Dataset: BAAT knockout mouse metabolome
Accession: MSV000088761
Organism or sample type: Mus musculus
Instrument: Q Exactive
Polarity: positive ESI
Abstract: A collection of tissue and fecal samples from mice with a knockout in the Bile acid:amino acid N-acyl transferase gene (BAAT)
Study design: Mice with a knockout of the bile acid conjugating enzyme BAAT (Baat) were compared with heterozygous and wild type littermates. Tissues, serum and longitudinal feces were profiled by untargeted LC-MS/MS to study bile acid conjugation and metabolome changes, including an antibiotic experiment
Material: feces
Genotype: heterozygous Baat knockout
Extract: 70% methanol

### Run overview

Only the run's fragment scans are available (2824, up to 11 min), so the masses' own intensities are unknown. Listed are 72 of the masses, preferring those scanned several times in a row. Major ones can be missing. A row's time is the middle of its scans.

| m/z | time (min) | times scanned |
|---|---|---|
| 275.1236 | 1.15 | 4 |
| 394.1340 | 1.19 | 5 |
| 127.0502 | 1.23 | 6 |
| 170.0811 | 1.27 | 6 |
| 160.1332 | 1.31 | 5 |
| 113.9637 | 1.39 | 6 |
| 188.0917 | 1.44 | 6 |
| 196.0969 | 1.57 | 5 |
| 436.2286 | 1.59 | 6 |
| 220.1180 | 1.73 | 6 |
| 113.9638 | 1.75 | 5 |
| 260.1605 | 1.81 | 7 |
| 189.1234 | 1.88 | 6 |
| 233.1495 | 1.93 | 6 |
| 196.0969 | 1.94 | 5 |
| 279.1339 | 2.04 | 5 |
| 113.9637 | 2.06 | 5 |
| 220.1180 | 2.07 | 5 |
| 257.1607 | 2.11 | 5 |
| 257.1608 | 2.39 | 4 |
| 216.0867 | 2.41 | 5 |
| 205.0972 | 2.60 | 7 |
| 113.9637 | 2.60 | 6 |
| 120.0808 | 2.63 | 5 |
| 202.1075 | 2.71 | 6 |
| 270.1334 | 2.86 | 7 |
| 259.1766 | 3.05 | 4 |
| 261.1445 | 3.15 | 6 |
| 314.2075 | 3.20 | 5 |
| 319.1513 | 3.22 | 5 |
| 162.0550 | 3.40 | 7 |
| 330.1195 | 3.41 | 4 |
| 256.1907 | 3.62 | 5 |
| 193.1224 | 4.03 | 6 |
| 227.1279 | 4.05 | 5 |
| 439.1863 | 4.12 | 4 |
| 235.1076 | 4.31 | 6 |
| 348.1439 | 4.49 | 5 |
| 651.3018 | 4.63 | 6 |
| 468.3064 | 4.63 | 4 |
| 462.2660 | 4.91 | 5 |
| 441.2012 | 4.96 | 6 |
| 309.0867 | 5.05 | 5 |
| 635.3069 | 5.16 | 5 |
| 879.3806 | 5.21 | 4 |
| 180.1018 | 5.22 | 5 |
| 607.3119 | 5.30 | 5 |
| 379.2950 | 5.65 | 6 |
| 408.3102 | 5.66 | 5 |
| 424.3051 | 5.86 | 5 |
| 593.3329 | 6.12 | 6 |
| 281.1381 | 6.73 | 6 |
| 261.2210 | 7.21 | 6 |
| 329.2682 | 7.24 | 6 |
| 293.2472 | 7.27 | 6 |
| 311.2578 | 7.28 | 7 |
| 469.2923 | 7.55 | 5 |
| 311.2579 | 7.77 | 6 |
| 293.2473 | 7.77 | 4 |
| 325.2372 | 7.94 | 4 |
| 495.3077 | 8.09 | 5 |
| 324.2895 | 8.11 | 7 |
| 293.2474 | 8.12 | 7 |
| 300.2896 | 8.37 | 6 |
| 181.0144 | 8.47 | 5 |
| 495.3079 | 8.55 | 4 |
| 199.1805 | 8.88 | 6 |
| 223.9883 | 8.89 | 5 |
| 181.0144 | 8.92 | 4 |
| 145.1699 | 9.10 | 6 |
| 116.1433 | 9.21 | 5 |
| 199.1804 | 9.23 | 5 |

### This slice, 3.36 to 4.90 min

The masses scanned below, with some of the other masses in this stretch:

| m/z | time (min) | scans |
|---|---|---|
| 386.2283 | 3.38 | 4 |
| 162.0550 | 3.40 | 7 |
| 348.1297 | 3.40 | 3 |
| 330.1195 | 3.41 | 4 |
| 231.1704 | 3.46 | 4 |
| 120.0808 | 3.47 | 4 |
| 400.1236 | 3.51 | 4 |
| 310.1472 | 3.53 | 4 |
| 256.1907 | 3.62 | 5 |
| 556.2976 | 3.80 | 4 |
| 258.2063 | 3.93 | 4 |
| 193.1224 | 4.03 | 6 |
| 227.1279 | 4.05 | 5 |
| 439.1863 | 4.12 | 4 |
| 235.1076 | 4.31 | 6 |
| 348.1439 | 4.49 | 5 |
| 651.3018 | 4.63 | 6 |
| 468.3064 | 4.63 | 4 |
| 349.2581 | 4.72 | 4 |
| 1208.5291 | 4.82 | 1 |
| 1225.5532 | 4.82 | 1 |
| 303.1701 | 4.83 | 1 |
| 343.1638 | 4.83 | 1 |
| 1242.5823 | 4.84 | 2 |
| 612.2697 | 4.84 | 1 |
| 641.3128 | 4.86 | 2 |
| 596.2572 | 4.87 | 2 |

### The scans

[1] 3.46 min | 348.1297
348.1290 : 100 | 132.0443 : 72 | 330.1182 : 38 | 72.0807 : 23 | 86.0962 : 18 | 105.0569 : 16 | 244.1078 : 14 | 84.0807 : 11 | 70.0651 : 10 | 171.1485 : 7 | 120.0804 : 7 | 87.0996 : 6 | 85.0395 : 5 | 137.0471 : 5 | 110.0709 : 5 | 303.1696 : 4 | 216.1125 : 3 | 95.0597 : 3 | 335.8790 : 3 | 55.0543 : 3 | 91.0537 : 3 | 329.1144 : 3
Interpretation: The ion is C15H18N5O5+. Another ion of the same compound would help confirm this. Estimated probability 0.91.
Peak assignments:
55.0543 = C4H7+
70.0651 = C4H8N+
72.0807 = C4H10N+
84.0807 = C5H10N+
85.0395 = C3H5N2O+
86.0962 = C5H12N+
91.0537 = C7H7+
95.0597 = C5H7N2+
105.0569 = C7H7N+•
110.0709 = C5H8N3+
120.0804 = C8H10N+
132.0443 = C8H6NO+
216.1125 = C12H14N3O+ loss of C3H4N2O4
244.1078 = C13H14N3O2+ loss of C2H4N2O3
348.1290 = C15H18N5O5+ precursor

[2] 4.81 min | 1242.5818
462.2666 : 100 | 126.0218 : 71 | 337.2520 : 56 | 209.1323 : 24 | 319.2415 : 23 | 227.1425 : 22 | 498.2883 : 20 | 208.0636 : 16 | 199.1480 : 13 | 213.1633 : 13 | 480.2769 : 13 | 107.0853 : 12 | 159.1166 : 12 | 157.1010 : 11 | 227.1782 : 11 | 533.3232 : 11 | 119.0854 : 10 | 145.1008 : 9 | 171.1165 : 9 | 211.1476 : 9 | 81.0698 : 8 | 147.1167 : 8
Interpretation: Small ions: 171.1165 C13H15+, 159.1166 C12H15+, 157.1010 C12H13+, 147.1167 C11H15+, 145.1008 C11H13+, 119.0854 C9H11+, 107.0853 C8H11+, 81.0698 C6H9+.

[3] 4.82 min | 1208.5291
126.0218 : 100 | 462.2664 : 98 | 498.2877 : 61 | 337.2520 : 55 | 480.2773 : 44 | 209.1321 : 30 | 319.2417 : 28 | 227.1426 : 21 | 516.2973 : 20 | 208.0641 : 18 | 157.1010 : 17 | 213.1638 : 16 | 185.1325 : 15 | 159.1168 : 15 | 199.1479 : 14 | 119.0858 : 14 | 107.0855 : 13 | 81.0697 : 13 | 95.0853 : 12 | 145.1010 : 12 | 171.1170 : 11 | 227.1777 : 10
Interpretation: Small ions: 171.1170 C13H15+, 159.1168 C12H15+, 157.1010 C12H13+, 145.1010 C11H13+, 119.0858 C9H11+, 107.0855 C8H11+, 95.0853 C7H11+, 81.0697 C6H9+.

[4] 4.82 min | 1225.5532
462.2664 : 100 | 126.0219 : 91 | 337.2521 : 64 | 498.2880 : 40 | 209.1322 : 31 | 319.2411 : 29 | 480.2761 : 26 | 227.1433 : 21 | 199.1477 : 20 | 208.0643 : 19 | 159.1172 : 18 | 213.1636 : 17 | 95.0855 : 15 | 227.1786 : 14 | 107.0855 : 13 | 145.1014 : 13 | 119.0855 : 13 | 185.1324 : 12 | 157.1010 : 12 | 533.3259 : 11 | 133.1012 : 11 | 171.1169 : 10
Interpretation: Small ions: 171.1169 C13H15+, 159.1172 C12H15+, 157.1010 C12H13+, 145.1014 C11H13+, 133.1012 C10H13+, 119.0855 C9H11+, 107.0855 C8H11+, 95.0855 C7H11+.

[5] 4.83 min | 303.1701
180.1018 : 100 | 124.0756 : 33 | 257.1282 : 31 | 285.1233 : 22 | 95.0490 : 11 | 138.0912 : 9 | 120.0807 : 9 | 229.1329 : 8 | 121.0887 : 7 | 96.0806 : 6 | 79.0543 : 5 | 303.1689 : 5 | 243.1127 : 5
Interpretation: Best ion formula, uncertain: C17H23N2O3+. Estimated probability 0.75.
Peak assignments:
79.0543 = C6H7+
95.0490 = C6H7O+
96.0806 = C6H10N+
120.0807 = C8H10N+ loss of C9H13NO3
124.0756 = C7H10NO+ loss of C10H13NO2
138.0912 = C8H12NO+ loss of C9H11NO2
180.1018 = C10H14NO2+ loss of C7H9NO
229.1329 = C14H17N2O+ loss of C3H6O2
243.1127 = C14H15N2O2+ loss of C3H8O
257.1282 = C15H17N2O2+ loss of C2H6O
303.1689 = C17H23N2O3+ precursor

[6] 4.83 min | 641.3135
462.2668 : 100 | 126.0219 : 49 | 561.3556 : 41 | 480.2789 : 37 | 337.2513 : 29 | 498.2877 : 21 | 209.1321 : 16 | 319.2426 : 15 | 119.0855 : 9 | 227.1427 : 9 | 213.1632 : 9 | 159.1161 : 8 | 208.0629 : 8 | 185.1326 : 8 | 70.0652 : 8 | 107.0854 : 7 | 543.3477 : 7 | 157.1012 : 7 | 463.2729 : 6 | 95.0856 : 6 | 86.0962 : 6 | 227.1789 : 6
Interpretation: Precursor loses SO3 to 561.3556. Small ions: 157.1012 C12H13+, 119.0855 C9H11+, 107.0854 C8H11+, 95.0856 C7H11+, 86.0962 C5H12N+, 70.0652 C4H8N+.

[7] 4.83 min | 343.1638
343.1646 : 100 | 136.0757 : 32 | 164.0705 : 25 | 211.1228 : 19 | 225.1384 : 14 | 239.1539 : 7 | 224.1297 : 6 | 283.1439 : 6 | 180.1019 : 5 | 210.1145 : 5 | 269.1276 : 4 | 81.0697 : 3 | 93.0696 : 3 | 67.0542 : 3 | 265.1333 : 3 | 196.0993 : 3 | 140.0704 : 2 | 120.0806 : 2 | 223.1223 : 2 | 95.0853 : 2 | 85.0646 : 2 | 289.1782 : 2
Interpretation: Best ion formula, uncertain: C19H23N2O4+. Possibly formed in the source. Estimated probability 0.89.
Peak assignments:
67.0542 = C5H7+
81.0697 = C6H9+
85.0646 = C5H9O+
93.0696 = C7H9+
95.0853 = C7H11+
120.0806 = C8H10N+
136.0757 = C8H10NO+
140.0704 = C7H10NO2+
164.0705 = C9H10NO2+ loss of C10H13NO2
180.1019 = C10H14NO2+ loss of C9H9NO2
210.1145 = C14H14N2+•
211.1228 = C14H15N2+ loss of C5H8O4
223.1223 = C15H15N2+ loss of C4H8O4
224.1297 = C15H16N2+•
225.1384 = C15H17N2+ loss of C4H6O4
239.1539 = C16H19N2+ loss of C3H4O4
265.1333 = C17H17N2O+ loss of C2H6O3
269.1276 = C16H17N2O2+ loss of C3H6O2
283.1439 = C17H19N2O2+ loss of C2H4O2
343.1646 = C19H23N2O4+ precursor

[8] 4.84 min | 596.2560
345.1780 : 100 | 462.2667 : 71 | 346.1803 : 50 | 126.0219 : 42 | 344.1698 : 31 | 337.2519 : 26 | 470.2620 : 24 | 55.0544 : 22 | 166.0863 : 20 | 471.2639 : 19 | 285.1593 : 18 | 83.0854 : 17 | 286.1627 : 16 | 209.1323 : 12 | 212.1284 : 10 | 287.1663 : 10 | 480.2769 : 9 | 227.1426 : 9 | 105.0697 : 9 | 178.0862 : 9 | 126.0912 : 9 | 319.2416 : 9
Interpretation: [M+H]+ of C26H45NO10S2; a weak lead is 3-Sulfocholyltaurine, CC(CCC(=O)NCCS(=O)(=O)O)C1CCC2C3C(O)CC4CC(OS(=O)(=O)O)CCC4(C)C3CC(O)C12C or something close to it. Estimated probability 0.51. Class: Steroids and steroid derivatives.
Peak assignments:
55.0544 = C4H7+
83.0854 = C6H11+
105.0697 = C8H9+
126.0219 = C2H8NO3S+
126.0912 = C7H12NO+
166.0863 = C9H12NO2+
178.0862 = C10H12NO2+
209.1323 = C16H17+
212.1284 = C11H18NO3+
227.1426 = C16H19O+
286.1627 = C18H24NS+
287.1663 = C21H21N+•
319.2416 = C24H31+
337.2519 = C24H33O+
471.2639 = C24H41NO6S+•
Candidates for C26H45NO10S2 [M+H]+, with the chance of each:
0.13 3-Sulfocholyltaurine, CC(CCC(=O)NCCS(=O)(=O)O)C1CCC2C3C(O)CC4CC(OS(=O)(=O)O)CCC4(C)C3CC(O)C12C
0.06 CC(CCC(=O)NCCS(=O)(=O)O)C1CCC2C3C(OS(=O)(=O)O)CC4CC(O)CCC4(C)C3CC(O)C12C
0.03 CC(CCC(=O)NCCS(=O)(=O)O)C1CCC2C3C(OS(=O)(=O)O)C(O)C4CC(O)CCC4(C)C3CCC12C
0.78 something else

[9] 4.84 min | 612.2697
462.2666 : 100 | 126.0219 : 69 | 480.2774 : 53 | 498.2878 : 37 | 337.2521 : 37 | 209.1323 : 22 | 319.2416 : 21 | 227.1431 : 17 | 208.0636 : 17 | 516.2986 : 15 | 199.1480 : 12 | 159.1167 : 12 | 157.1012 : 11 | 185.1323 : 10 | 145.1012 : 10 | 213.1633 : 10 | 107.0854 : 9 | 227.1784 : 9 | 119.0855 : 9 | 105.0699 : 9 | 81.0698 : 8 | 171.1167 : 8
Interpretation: C26H47N2O10S2+; most likely C26H43NO10S2 as [M+NH4]+. No structure assigned. The selected precursor is its M+1 isotope peak. Estimated probability 0.78.

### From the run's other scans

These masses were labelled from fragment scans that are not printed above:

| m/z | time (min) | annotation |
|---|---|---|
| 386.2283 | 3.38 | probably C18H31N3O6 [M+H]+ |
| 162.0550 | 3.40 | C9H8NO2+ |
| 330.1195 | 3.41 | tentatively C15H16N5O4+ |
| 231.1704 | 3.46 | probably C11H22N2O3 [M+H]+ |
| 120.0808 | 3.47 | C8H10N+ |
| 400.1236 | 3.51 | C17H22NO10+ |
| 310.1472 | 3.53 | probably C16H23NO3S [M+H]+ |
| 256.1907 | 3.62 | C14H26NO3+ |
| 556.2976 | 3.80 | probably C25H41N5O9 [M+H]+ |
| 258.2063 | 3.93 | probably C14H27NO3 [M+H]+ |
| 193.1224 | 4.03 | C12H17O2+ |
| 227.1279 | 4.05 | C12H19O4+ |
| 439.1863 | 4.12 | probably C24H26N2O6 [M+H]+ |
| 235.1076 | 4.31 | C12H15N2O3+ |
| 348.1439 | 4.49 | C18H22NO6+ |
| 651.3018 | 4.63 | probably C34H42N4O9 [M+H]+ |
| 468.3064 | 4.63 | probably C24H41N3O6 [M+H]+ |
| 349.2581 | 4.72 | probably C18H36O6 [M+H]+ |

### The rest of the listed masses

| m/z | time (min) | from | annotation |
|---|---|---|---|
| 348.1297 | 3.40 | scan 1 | probably C15H18N5O5+ |
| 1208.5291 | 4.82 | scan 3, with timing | probably [2M+NH4]+ of the molecule that gives 596.2572 (tentatively 3-Sulfocholyltaurine or an isomer) |
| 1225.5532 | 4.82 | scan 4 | unknown |
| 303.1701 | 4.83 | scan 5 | tentatively C17H23N2O3+ |
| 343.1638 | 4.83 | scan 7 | tentatively C19H23N2O4+ |
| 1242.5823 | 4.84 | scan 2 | unknown |
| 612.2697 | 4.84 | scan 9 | perhaps an isotope peak of C26H47N2O10S2+ |
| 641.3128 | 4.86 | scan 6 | unknown |
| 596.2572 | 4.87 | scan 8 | tentatively 3-Sulfocholyltaurine or an isomer, C26H45NO10S2 [M+H]+ |

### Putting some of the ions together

- At 4.87 min, 2 masses probably come from one molecule, tentatively 3-Sulfocholyltaurine or an isomer (C26H45NO10S2): 596.2572 [M+H]+ and 1208.5291 [2M+NH4]+.